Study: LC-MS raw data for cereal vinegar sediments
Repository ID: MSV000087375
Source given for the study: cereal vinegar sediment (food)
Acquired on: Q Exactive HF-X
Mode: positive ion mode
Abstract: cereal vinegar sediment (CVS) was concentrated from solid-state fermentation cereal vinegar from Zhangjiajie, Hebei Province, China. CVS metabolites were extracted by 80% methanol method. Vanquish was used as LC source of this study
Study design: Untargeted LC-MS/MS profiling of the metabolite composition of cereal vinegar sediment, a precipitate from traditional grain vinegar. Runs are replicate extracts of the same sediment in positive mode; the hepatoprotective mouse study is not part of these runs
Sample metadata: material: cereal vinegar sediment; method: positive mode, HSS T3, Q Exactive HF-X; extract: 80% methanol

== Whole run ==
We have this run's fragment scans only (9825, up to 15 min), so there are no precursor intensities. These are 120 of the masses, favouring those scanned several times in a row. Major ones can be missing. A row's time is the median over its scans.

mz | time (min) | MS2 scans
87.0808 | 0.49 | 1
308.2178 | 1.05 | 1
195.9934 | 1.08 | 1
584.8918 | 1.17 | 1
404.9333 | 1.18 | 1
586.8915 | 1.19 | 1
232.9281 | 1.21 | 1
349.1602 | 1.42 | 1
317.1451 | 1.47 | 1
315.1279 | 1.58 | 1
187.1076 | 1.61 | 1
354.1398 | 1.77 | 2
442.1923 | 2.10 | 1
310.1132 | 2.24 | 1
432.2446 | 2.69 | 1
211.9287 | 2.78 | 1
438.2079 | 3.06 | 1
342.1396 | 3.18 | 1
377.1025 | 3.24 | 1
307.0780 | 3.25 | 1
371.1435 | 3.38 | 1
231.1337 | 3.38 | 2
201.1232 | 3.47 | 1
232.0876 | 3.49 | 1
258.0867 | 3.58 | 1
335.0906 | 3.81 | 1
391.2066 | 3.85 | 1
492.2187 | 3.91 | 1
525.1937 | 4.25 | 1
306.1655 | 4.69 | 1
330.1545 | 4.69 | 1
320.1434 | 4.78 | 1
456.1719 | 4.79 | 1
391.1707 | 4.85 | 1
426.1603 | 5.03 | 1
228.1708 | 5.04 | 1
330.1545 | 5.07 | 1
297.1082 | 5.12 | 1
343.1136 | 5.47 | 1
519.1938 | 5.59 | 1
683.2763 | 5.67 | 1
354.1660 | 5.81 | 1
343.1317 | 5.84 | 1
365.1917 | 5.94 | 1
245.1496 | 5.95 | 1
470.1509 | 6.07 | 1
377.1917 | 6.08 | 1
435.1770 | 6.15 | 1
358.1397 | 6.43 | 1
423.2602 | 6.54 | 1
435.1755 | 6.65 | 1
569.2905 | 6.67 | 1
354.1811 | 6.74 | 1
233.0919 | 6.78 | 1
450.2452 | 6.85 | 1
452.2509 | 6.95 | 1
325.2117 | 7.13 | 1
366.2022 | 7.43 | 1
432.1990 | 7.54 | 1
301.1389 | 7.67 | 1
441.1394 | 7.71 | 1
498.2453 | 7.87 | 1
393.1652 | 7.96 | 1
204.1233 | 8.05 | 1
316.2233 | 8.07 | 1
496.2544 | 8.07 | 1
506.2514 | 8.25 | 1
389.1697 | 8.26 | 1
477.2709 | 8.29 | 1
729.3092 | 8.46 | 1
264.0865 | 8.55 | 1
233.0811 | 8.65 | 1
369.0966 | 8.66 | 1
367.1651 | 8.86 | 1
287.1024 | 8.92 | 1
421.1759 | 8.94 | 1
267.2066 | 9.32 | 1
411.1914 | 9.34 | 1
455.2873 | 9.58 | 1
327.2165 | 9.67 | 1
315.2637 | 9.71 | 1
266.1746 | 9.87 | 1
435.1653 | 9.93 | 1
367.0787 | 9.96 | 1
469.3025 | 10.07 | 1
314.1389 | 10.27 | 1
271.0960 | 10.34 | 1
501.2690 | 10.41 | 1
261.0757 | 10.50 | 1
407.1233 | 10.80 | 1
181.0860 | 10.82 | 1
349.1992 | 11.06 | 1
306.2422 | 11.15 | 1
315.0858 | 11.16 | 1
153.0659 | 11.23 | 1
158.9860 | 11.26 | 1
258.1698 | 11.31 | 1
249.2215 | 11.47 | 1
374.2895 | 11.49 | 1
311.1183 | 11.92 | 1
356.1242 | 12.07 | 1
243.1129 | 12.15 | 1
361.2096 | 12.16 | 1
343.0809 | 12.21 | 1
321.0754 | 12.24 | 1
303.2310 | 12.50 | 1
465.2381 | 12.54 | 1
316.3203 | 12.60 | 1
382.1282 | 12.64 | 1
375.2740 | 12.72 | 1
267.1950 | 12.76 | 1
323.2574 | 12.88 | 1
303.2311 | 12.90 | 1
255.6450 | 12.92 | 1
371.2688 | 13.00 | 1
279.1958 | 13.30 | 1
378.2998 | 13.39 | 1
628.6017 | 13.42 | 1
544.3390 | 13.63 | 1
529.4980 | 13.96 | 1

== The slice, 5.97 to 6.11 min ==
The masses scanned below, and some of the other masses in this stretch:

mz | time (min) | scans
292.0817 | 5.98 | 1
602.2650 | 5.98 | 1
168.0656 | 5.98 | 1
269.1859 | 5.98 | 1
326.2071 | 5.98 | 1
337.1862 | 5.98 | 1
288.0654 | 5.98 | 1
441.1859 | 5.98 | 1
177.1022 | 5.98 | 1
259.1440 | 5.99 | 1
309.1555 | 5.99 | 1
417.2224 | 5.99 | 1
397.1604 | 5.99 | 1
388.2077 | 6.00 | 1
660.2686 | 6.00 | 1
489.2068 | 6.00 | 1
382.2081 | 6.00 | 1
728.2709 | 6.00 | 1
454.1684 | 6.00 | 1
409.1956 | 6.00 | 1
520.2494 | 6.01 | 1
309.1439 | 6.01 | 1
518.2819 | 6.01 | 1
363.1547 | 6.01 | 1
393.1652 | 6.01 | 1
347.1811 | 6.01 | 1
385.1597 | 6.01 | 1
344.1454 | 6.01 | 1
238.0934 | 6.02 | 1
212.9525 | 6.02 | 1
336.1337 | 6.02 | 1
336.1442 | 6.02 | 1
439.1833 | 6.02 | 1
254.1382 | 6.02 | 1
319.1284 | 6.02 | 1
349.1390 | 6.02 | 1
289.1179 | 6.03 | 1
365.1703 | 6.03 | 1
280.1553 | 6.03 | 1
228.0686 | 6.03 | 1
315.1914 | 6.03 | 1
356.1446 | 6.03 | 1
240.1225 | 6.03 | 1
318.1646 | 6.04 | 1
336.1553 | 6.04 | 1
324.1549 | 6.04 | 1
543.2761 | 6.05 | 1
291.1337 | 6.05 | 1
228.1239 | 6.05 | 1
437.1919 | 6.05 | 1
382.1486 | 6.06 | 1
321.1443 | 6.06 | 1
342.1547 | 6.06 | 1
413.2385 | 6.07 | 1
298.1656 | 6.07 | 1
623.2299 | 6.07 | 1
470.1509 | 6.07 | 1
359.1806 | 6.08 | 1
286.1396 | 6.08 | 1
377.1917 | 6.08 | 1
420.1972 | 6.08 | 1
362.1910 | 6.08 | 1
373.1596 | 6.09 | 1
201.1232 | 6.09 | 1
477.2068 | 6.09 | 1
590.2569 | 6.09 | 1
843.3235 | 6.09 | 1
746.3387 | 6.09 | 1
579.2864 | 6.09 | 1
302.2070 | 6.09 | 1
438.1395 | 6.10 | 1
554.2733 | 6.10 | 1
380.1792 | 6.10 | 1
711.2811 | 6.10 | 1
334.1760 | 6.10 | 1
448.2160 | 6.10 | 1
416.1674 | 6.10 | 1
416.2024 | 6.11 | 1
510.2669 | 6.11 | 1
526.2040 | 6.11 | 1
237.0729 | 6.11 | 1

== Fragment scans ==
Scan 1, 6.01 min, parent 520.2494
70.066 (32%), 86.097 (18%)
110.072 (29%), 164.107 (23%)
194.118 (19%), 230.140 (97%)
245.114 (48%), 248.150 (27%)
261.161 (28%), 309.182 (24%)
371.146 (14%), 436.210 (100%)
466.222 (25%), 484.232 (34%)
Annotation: Likely formula C22H37N3O11 ([M+H]+, ion C22H38N3O11+). Confidence 0.83.
Peak formulas, by exact mass: 70.066 C4H8N+; 86.097 C5H12N+; 110.072 C5H8N3+; 164.107 C10H14NO+; 194.118 C11H16NO2+; 230.140 C11H20NO4+; 245.114 C10H17N2O5+; 248.150 C11H22NO5+; 261.161 C15H21N2O2+; 309.182 C16H25N2O4+; 371.146 C16H23N2O8+; 436.210 C21H30N3O7+; 466.222 C22H32N3O8+ loss of 3 H2O; 484.232 C22H34N3O9+ loss of 2 H2O

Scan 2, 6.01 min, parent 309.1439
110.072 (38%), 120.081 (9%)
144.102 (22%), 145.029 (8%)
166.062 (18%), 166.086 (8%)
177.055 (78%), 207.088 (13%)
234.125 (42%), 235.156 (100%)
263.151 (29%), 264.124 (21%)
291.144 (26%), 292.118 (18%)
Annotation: Mass differences fit NH3 to 292.118, CH3NO to 264.124. Fragments with one fitting formula: 144.102 C7H14NO2+, 120.081 C8H10N+, 110.072 C5H8N3+.

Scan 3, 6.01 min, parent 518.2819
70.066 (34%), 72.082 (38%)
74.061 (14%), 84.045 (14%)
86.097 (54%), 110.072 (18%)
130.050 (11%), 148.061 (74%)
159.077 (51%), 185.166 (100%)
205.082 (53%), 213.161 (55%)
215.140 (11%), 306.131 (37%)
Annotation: Likely formula C22H39N5O9 ([M+H]+, ion C22H40N5O9+). Confidence 1.00. Class: Polypeptides.
Peak formulas, by exact mass: 70.066 C4H8N+; 72.082 C4H10N+; 74.061 C3H8NO+; 84.045 C4H6NO+; 86.097 C5H12N+; 110.072 C5H8N3+; 130.050 C5H8NO3+; 148.061 C5H10NO4+; 159.077 C6H11N2O3+; 185.166 C10H21N2O+; 205.082 C7H13N2O5+; 213.161 C11H21N2O2+; 215.140 C10H19N2O3+; 306.131 C11H20N3O7+

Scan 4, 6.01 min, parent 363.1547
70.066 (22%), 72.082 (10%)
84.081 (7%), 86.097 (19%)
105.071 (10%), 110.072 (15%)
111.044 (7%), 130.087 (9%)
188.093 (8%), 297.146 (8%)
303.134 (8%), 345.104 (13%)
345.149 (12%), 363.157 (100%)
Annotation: Mass differences fit C2H4O2 to 303.134. Fragments with one fitting formula: 130.087 C6H12NO2+, 111.044 C6H7O2+, 110.072 C5H8N3+, 105.071 C8H9+, 86.097 C5H12N+, 84.081 C5H10N+, 72.082 C4H10N+, 70.066 C4H8N+.

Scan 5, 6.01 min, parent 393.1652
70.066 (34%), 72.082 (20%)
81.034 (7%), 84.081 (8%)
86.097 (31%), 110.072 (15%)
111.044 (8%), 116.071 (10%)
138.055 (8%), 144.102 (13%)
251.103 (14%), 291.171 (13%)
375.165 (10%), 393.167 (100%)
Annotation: Tentative composition C19H25N2O7+. Confidence 0.56.
Peak formulas, by exact mass: 70.066 C4H8N+; 72.082 C4H10N+; 81.034 C5H5O+; 84.081 C5H10N+; 86.097 C5H12N+; 111.044 C6H7O2+; 116.071 C5H10NO2+; 138.055 C7H8NO2+; 144.102 C7H14NO2+; 291.171 C16H23N2O3+; 393.167 precursor

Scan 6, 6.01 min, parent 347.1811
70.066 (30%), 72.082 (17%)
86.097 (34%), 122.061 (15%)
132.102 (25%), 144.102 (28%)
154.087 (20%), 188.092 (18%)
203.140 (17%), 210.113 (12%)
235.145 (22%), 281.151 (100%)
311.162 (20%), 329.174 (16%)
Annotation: Tentative composition C15H27N2O7+. This ion alone may not settle the call. Confidence 0.85.
Peak formulas, by exact mass: 70.066 C4H8N+; 72.082 C4H10N+; 86.097 C5H12N+; 122.061 C7H8NO+; 132.102 C6H14NO2+; 144.102 C7H14NO2+; 154.087 C8H12NO2+; 188.092 C8H14NO4+; 203.140 C9H19N2O3+; 210.113 C11H16NO3+; 235.145 C13H19N2O2+; 281.151 C14H21N2O4+; 311.162 C15H23N2O5+ loss of 2 H2O

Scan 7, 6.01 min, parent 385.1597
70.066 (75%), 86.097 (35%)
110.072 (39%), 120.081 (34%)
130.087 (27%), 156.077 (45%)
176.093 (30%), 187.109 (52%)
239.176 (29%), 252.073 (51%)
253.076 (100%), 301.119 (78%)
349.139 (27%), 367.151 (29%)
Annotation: Mass differences fit H2O to 367.151, 2 H2O to 349.139. Fragments with one fitting formula: 156.077 C6H10N3O2+, 130.087 C6H12NO2+, 120.081 C8H10N+, 110.072 C5H8N3+, 86.097 C5H12N+, 70.066 C4H8N+.

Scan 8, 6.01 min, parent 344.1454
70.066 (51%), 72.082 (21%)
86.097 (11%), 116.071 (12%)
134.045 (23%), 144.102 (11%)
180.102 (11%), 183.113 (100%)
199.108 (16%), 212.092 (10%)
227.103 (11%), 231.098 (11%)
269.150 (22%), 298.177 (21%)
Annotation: Likely formula C14H21N3O7 ([M+H]+, ion C14H22N3O7+). Confidence 0.96.
Peak formulas, by exact mass: 70.066 C4H8N+; 72.082 C4H10N+; 86.097 C5H12N+; 116.071 C5H10NO2+; 134.045 C4H8NO4+; 144.102 C7H14NO2+; 180.102 C10H14NO2+; 183.113 C9H15N2O2+; 199.108 C9H15N2O3+; 212.092 C10H14NO4+; 227.103 C10H15N2O4+; 269.150 C13H21N2O4+ loss of CHNO3

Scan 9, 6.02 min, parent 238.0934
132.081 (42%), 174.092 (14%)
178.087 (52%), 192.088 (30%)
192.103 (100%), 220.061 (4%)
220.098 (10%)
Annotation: Tentative composition C9H12N5O3+. The call may need more than this one scan. Much of the strong signal is not assigned to this ion.

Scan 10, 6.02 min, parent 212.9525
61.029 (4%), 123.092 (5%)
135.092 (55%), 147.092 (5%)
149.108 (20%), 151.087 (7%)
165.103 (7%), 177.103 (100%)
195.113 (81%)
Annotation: No annotation.

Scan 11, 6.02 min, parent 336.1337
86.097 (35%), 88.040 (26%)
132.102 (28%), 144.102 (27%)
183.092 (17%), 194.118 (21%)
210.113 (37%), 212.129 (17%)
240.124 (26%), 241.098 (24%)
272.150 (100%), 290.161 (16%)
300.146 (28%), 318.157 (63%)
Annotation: Fragments with one fitting formula: 144.102 C7H14NO2+, 132.102 C6H14NO2+, 88.040 C3H6NO2+, 86.097 C5H12N+.

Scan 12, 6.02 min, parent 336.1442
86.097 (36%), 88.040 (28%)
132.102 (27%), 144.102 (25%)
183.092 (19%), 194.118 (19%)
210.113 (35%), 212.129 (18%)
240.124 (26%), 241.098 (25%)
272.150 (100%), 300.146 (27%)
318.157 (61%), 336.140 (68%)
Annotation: Fragments with one fitting formula: 144.102 C7H14NO2+, 132.102 C6H14NO2+, 88.040 C3H6NO2+, 86.097 C5H12N+.

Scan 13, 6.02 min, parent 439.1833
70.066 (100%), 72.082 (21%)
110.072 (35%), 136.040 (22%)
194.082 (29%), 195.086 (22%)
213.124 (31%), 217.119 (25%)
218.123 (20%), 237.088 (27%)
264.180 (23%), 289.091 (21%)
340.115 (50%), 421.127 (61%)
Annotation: Fragments with one fitting formula: 110.072 C5H8N3+, 72.082 C4H10N+, 70.066 C4H8N+.

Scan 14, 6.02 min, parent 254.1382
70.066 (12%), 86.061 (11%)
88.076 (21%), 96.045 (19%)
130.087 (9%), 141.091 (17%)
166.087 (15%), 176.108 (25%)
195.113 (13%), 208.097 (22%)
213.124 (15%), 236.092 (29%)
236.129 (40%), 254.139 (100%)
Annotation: Composition C13H20NO4+; not identified further. Confidence 0.97.
Peak formulas, by exact mass: 70.066 C4H8N+; 86.061 C4H8NO+; 88.076 C4H10NO+; 96.045 C5H6NO+; 130.087 C6H12NO2+; 141.091 C8H13O2+; 166.087 C9H12NO2+ loss of C4H8O2; 176.108 C11H14NO+ loss of C2H6O3; 208.097 C11H14NO3+ loss of C2H6O; 236.129 C13H18NO3+ loss of H2O; 254.139 precursor

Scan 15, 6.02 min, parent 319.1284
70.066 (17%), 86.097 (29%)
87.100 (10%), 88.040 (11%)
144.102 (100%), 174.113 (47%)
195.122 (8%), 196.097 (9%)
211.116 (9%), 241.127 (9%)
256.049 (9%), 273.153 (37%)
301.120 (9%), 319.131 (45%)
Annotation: Tentative composition C16H19N2O5+. The call may need more than this one scan. Confidence 0.58.
Peak formulas, by exact mass: 70.066 C4H8N+; 86.097 C5H12N+; 88.040 C3H6NO2+; 144.102 C7H14NO2+; 196.097 C10H14NO3+; 301.120 C16H17N2O4+ loss of H2O; 319.131 precursor

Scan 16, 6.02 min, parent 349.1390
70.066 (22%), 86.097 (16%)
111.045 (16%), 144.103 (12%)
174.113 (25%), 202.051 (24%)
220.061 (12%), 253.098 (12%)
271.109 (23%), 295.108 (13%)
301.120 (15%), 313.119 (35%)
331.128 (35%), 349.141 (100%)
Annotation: Composition C17H21N2O6+; not identified further. Confidence 0.98.
Peak formulas, by exact mass: 70.066 C4H8N+; 86.097 C5H12N+; 111.045 C6H7O2+; 144.103 C7H14NO2+; 174.113 C8H16NO3+; 202.051 C11H8NO3+; 220.061 C11H10NO4+; 253.098 C15H13N2O2+; 271.109 C15H15N2O3+ loss of C2H6O3; 295.108 C17H15N2O3+ loss of 3 H2O; 301.120 C16H17N2O4+ loss of CH4O2; 313.119 C17H17N2O4+ loss of 2 H2O; 349.141 precursor

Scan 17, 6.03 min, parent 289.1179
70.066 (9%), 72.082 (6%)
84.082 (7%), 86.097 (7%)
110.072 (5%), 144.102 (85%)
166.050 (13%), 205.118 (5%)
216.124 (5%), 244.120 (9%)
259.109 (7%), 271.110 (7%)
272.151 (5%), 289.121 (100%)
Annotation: The ion is best explained as C15H17N2O4+.
Peak formulas, by exact mass: 70.066 C4H8N+; 72.082 C4H10N+; 84.082 C5H10N+; 86.097 C5H12N+; 166.050 C8H8NO3+; 259.109 C14H15N2O3+ loss of CH2O; 289.121 precursor

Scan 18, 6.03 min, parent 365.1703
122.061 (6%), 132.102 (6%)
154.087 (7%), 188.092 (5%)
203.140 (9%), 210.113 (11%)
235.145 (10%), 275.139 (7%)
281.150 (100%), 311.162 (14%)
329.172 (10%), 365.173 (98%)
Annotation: Fragments with one fitting formula: 154.087 C8H12NO2+, 132.102 C6H14NO2+, 122.061 C7H8NO+. Tentative formulas, best first: C18H25N2O6+ 0.49.

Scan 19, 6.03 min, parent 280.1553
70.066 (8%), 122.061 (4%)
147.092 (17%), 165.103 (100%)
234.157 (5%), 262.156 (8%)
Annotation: Tentative composition C15H22NO4+. This ion alone may not settle the call. Much of the strong signal is not assigned to this ion.

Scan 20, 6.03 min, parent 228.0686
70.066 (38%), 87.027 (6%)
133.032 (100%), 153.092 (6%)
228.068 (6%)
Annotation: Tentative composition C10H14NO3S+. Confidence 0.70.
Peak formulas, by exact mass: 70.066 C4H8N+; 87.027 C4H7S+; 133.032 C5H9O2S+ loss of C5H5NO; 153.092 C9H13O2+ loss of CHNOS; 228.068 precursor
Structure candidates for C10H14NO3S [M]+, most likely first: 0.17 CSCCC(C(=O)O)[n+]1cccc(O)c1 (in silico); 0.83 other

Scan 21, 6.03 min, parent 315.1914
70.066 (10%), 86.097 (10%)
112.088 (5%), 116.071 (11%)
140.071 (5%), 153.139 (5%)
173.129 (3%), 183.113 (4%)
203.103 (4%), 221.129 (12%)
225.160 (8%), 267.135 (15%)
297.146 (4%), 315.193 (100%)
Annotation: Tentative composition C15H27N2O5+. Confidence 0.53.
Peak formulas, by exact mass: 70.066 C4H8N+; 86.097 C5H12N+; 116.071 C5H10NO2+; 140.071 C7H10NO2+; 153.139 C9H17N2+; 173.129 C8H17N2O2+; 183.113 C9H15N2O2+; 203.103 C8H15N2O4+; 221.129 C12H17N2O2+; 225.160 C12H21N2O2+ loss of C3H6O3; 267.135 C13H19N2O4+; 315.193 precursor
Structure candidates for C15H26N2O5 [M+H]+, most likely first: 0.13 CC(C)C(NC(=O)OC(C)(C)C)C(=O)N1CCCC1C(=O)O; 0.03 CCC(C)C(NC(=O)CC(C)O)C(=O)N1CCCC1C(=O)O; 0.03 CC(C)C(NC(=O)C1CCCN1C(=O)OC(C)(C)C)C(=O)O; 0.81 other

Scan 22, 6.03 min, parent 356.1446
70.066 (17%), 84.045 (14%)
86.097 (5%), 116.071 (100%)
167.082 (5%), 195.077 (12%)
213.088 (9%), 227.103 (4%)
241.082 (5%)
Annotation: Likely formula C15H21N3O7 ([M+H]+, ion C15H22N3O7+). Confidence 0.73.
Peak formulas, by exact mass: 70.066 C4H8N+; 84.045 C4H6NO+; 86.097 C5H12N+; 116.071 C5H10NO2+; 167.082 C8H11N2O2+; 195.077 C9H11N2O3+; 213.088 C9H13N2O4+; 227.103 C10H15N2O4+; 241.082 C10H13N2O5+
Structure candidates, most likely first: 0.18 Glu-Glu-Pro, NC(CCC(=O)O)C(=O)NC(CCC(=O)O)C(=O)N1CCCC1C(=O)O as [M+H-H2O]+; 0.13 O=C(O)CCC(NC(=O)C1CCC(=O)N1)C(=O)N1CCCC1C(=O)O as [M+H]+ (in silico); 0.69 other

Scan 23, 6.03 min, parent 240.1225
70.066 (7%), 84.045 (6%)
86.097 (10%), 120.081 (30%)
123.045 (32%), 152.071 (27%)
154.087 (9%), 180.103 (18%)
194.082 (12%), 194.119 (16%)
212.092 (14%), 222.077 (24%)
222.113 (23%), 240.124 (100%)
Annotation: Tentative composition C12H18NO4+. Confidence 0.85.
Peak formulas, by exact mass: 70.066 C4H8N+; 84.045 C4H6NO+; 86.097 C5H12N+; 120.081 C8H10N+; 123.045 C7H7O2+; 152.071 C8H10NO2+ loss of C4H8O2; 154.087 C8H12NO2+ loss of C4H6O2; 180.103 C10H14NO2+ loss of C2H4O2; 194.082 C10H12NO3+ loss of C2H6O; 194.119 C11H16NO2+ loss of CH2O2; 212.092 C10H14NO4+ loss of C2H4; 222.113 C12H16NO3+ loss of H2O; 240.124 precursor

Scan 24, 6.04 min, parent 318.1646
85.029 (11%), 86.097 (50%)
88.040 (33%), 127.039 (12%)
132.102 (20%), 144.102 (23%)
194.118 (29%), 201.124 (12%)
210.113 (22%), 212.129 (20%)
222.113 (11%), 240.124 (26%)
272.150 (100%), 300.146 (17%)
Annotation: Fragments with one fitting formula: 144.102 C7H14NO2+, 132.102 C6H14NO2+, 127.039 C6H7O3+, 88.040 C3H6NO2+, 86.097 C5H12N+, 85.029 C4H5O2+.

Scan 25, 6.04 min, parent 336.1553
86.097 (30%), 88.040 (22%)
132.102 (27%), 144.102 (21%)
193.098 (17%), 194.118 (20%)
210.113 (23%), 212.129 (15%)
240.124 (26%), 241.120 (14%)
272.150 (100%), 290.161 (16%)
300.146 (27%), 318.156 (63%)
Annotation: Likely formula C16H21N3O5 ([M+H]+, ion C16H22N3O5+). This scan alone may not settle the call. Confidence 0.77.
Peak formulas, by exact mass: 86.097 C5H12N+; 88.040 C3H6NO2+; 132.102 C6H14NO2+; 144.102 C7H14NO2+; 193.098 C10H13N2O2+; 194.118 C11H16NO2+; 210.113 C11H16NO3+; 212.129 C11H18NO3+; 240.124 C12H18NO4+ loss of C4H4N2O; 241.120 C11H17N2O4+ loss of C5H5NO
Structure candidates for C16H21N3O5 [M+H]+, most likely first: 0.27 Pro-Gly-Tyr, O=C(CNC(=O)C1CCCN1)NC(Cc1ccc(O)cc1)C(=O)O; 0.73 other

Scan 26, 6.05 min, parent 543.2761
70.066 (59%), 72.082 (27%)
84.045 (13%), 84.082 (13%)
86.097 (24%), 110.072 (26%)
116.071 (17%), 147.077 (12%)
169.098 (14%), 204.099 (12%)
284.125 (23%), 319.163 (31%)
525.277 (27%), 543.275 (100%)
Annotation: Fragments with one fitting formula: 169.098 C8H13N2O2+, 147.077 C5H11N2O3+, 116.071 C5H10NO2+, 110.072 C5H8N3+, 86.097 C5H12N+, 84.082 C5H10N+, 84.045 C4H6NO+, 72.082 C4H10N+, 70.066 C4H8N+.

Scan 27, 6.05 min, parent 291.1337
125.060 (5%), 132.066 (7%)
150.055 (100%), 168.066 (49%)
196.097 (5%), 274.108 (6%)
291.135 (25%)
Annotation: Composition C15H19N2O4+; not identified further. Confidence 0.97.
Peak formulas, by exact mass: 125.060 C7H9O2+; 132.066 C5H10NO3+; 150.055 C8H8NO2+; 168.066 C8H10NO3+; 196.097 C10H14NO3+ loss of C5H5NO; 274.108 C15H16NO4+ loss of NH3; 291.135 precursor

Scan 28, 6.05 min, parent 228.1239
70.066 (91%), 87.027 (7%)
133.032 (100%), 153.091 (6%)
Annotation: Tentative composition C11H18NO4+. This ion alone may not settle the call. Much of the strong signal is not assigned to this ion.

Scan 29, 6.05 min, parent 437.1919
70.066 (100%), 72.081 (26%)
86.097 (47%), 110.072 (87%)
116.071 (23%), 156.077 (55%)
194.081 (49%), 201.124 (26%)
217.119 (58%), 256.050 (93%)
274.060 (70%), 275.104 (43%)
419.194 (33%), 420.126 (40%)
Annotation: Fragments with one fitting formula: 156.077 C6H10N3O2+, 116.071 C5H10NO2+, 110.072 C5H8N3+, 86.097 C5H12N+, 72.081 C4H10N+, 70.066 C4H8N+.

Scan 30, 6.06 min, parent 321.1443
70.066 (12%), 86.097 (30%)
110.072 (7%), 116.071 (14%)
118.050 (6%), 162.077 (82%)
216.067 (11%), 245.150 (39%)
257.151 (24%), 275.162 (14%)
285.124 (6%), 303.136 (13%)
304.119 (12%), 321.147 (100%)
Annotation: Tentative composition C16H21N2O5+. Confidence 0.84.
Peak formulas, by exact mass: 70.066 C4H8N+; 86.097 C5H12N+; 116.071 C5H10NO2+; 118.050 C4H8NO3+; 162.077 C6H12NO4+; 216.067 C12H10NO3+; 285.124 C16H17N2O3+ loss of 2 H2O; 303.136 C16H19N2O4+ loss of H2O; 304.119 C16H18NO5+ loss of NH3; 321.147 precursor

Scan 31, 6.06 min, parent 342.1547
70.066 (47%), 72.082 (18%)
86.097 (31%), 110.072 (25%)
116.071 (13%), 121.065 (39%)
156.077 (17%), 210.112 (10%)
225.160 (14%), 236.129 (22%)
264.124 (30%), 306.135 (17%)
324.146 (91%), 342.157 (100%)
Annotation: Best formula C16H23NO7 as [M+H]+; not identified further.
Peak formulas, by exact mass: 70.066 C4H8N+; 72.082 C4H10N+; 86.097 C5H12N+; 116.071 C5H10NO2+; 121.065 C8H9O+; 236.129 C13H18NO3+; 264.124 C14H18NO4+ loss of C2H6O3; 306.135 C16H20NO5+ loss of 2 H2O; 324.146 C16H22NO6+ loss of H2O; 342.157 precursor

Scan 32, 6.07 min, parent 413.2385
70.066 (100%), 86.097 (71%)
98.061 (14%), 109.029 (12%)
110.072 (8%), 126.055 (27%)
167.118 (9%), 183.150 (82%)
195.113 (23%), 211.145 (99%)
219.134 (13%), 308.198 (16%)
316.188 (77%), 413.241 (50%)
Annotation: Likely formula C19H32N4O6 ([M+H]+, ion C19H33N4O6+). Confidence 1.00. Class: Polypeptides.
Peak formulas, by exact mass: 70.066 C4H8N+; 86.097 C5H12N+; 98.061 C5H8NO+; 109.029 C6H5O2+; 110.072 C5H8N3+; 126.055 C6H8NO2+; 167.118 C9H15N2O+; 183.150 C10H19N2O+; 195.113 C10H15N2O2+; 211.145 C11H19N2O2+; 219.134 C9H19N2O4+; 308.198 C16H26N3O3+; 316.188 C14H26N3O5+ loss of C5H7NO; 413.241 precursor

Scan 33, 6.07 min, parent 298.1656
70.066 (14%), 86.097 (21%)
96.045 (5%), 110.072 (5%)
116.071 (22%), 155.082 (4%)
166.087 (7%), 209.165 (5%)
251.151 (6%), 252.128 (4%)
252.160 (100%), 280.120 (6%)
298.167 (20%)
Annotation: Likely formula C15H23NO5 ([M+H]+, ion C15H24NO5+). Confidence 0.86. Class: Carboxylic acids and derivatives.
Peak formulas, by exact mass: 70.066 C4H8N+; 86.097 C5H12N+; 96.045 C5H6NO+; 116.071 C5H10NO2+; 166.087 C9H12NO2+; 252.160 C14H22NO3+ loss of CH2O2; 298.167 precursor

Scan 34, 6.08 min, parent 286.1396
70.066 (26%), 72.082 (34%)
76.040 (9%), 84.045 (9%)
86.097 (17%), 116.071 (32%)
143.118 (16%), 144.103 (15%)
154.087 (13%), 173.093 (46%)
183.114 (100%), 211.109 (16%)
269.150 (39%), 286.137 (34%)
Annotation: Likely formula C12H19N3O5 ([M+H]+, ion C12H20N3O5+). Confidence 0.97.
Peak formulas, by exact mass: 70.066 C4H8N+; 72.082 C4H10N+; 76.040 C2H6NO2+; 84.045 C4H6NO+; 86.097 C5H12N+; 116.071 C5H10NO2+; 143.118 C7H15N2O+; 144.103 C7H14NO2+; 154.087 C8H12NO2+; 173.093 C7H13N2O3+; 183.114 C9H15N2O2+; 211.109 C10H15N2O3+ loss of C2H5NO2

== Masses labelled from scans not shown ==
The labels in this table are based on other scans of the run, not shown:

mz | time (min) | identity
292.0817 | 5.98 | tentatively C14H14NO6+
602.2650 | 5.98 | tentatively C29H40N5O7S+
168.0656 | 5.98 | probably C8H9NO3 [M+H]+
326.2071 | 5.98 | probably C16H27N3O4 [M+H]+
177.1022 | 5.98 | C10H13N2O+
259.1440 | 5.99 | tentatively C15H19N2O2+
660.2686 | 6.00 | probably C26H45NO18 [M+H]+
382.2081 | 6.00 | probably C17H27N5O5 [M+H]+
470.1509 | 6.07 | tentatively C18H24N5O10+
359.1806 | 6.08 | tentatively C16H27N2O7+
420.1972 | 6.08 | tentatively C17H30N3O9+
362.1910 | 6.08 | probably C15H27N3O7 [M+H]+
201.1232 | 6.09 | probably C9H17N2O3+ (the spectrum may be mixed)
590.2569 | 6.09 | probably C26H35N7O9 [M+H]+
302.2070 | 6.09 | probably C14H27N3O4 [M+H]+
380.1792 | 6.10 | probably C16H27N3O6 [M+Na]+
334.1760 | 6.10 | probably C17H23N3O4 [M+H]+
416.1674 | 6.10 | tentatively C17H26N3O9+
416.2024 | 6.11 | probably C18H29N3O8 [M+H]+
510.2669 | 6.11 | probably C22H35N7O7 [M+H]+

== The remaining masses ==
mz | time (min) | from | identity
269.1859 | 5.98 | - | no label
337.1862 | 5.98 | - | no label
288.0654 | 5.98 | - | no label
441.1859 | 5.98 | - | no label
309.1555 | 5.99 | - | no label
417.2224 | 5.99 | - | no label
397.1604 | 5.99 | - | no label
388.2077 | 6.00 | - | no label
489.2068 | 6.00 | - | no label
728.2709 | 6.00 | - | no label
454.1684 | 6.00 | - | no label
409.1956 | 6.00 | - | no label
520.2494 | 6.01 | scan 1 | probably C22H37N3O11 [M+H]+
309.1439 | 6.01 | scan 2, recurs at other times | no label (perhaps background, or a peak's tail)
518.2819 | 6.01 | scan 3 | probably C22H39N5O9 [M+H]+
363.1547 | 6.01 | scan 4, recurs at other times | no label (perhaps background, or a peak's tail)
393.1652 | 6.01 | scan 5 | tentatively C19H25N2O7+
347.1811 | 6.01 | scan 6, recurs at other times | tentatively C15H27N2O7+ (perhaps background, or a peak's tail)
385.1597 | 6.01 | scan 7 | no label
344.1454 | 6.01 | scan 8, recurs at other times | probably C14H21N3O7 [M+H]+ (perhaps background, or a peak's tail)
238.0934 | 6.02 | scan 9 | tentatively C9H12N5O3+ (the spectrum may be mixed)
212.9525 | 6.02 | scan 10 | no label
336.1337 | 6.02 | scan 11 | no label
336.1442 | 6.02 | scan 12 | no label
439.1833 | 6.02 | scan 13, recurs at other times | no label (perhaps background, or a peak's tail)
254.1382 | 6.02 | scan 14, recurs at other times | C13H20NO4+ (perhaps background, or a peak's tail)
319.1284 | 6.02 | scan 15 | tentatively C16H19N2O5+
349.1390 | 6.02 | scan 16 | C17H21N2O6+
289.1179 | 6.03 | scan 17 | C15H17N2O4+
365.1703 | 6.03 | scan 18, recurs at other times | no label (perhaps background, or a peak's tail)
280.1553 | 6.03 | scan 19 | tentatively C15H22NO4+ (the spectrum may be mixed)
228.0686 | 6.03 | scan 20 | tentatively C10H14NO3S+
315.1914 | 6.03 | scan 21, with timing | probably [M+NH4]+ of the molecule that gives 298.1656 (C15H23NO5)
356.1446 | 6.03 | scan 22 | probably C15H21N3O7 [M+H]+
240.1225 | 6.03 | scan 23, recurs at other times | tentatively C12H18NO4+ (perhaps background, or a peak's tail)
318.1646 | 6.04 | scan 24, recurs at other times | no label (perhaps background, or a peak's tail)
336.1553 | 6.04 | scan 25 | probably C16H21N3O5 [M+H]+
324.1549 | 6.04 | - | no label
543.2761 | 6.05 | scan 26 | no label
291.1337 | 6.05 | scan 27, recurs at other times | C15H19N2O4+ (perhaps background, or a peak's tail)
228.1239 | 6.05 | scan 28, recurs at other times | tentatively C11H18NO4+ (the spectrum may be mixed) (perhaps background, or a peak's tail)
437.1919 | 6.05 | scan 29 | no label
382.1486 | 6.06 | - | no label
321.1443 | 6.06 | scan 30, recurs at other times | tentatively C16H21N2O5+ (perhaps background, or a peak's tail)
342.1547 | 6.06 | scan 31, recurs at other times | probably C16H23NO7 [M+H]+ (perhaps background, or a peak's tail)
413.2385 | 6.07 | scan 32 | probably C19H32N4O6 [M+H]+
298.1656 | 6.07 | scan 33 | probably C15H23NO5 [M+H]+
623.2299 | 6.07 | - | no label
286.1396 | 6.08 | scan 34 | probably C12H19N3O5 [M+H]+
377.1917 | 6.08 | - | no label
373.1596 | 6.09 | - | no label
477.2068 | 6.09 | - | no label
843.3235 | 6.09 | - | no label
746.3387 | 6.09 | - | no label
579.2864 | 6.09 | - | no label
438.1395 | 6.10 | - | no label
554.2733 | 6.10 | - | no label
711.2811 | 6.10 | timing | probably [2M+H]+ of the molecule that gives 356.1446 (C15H21N3O7)
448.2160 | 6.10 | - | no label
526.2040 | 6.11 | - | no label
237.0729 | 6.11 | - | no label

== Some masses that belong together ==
- At 6.03 min, 2 masses probably come from one molecule, C15H21N3O7: 356.1446 [M+H]+ and 711.2811 [2M+H]+.
- At 6.07 min, 2 masses probably come from one molecule, C15H23NO5: 298.1656 [M+H]+ and 315.1914 [M+NH4]+.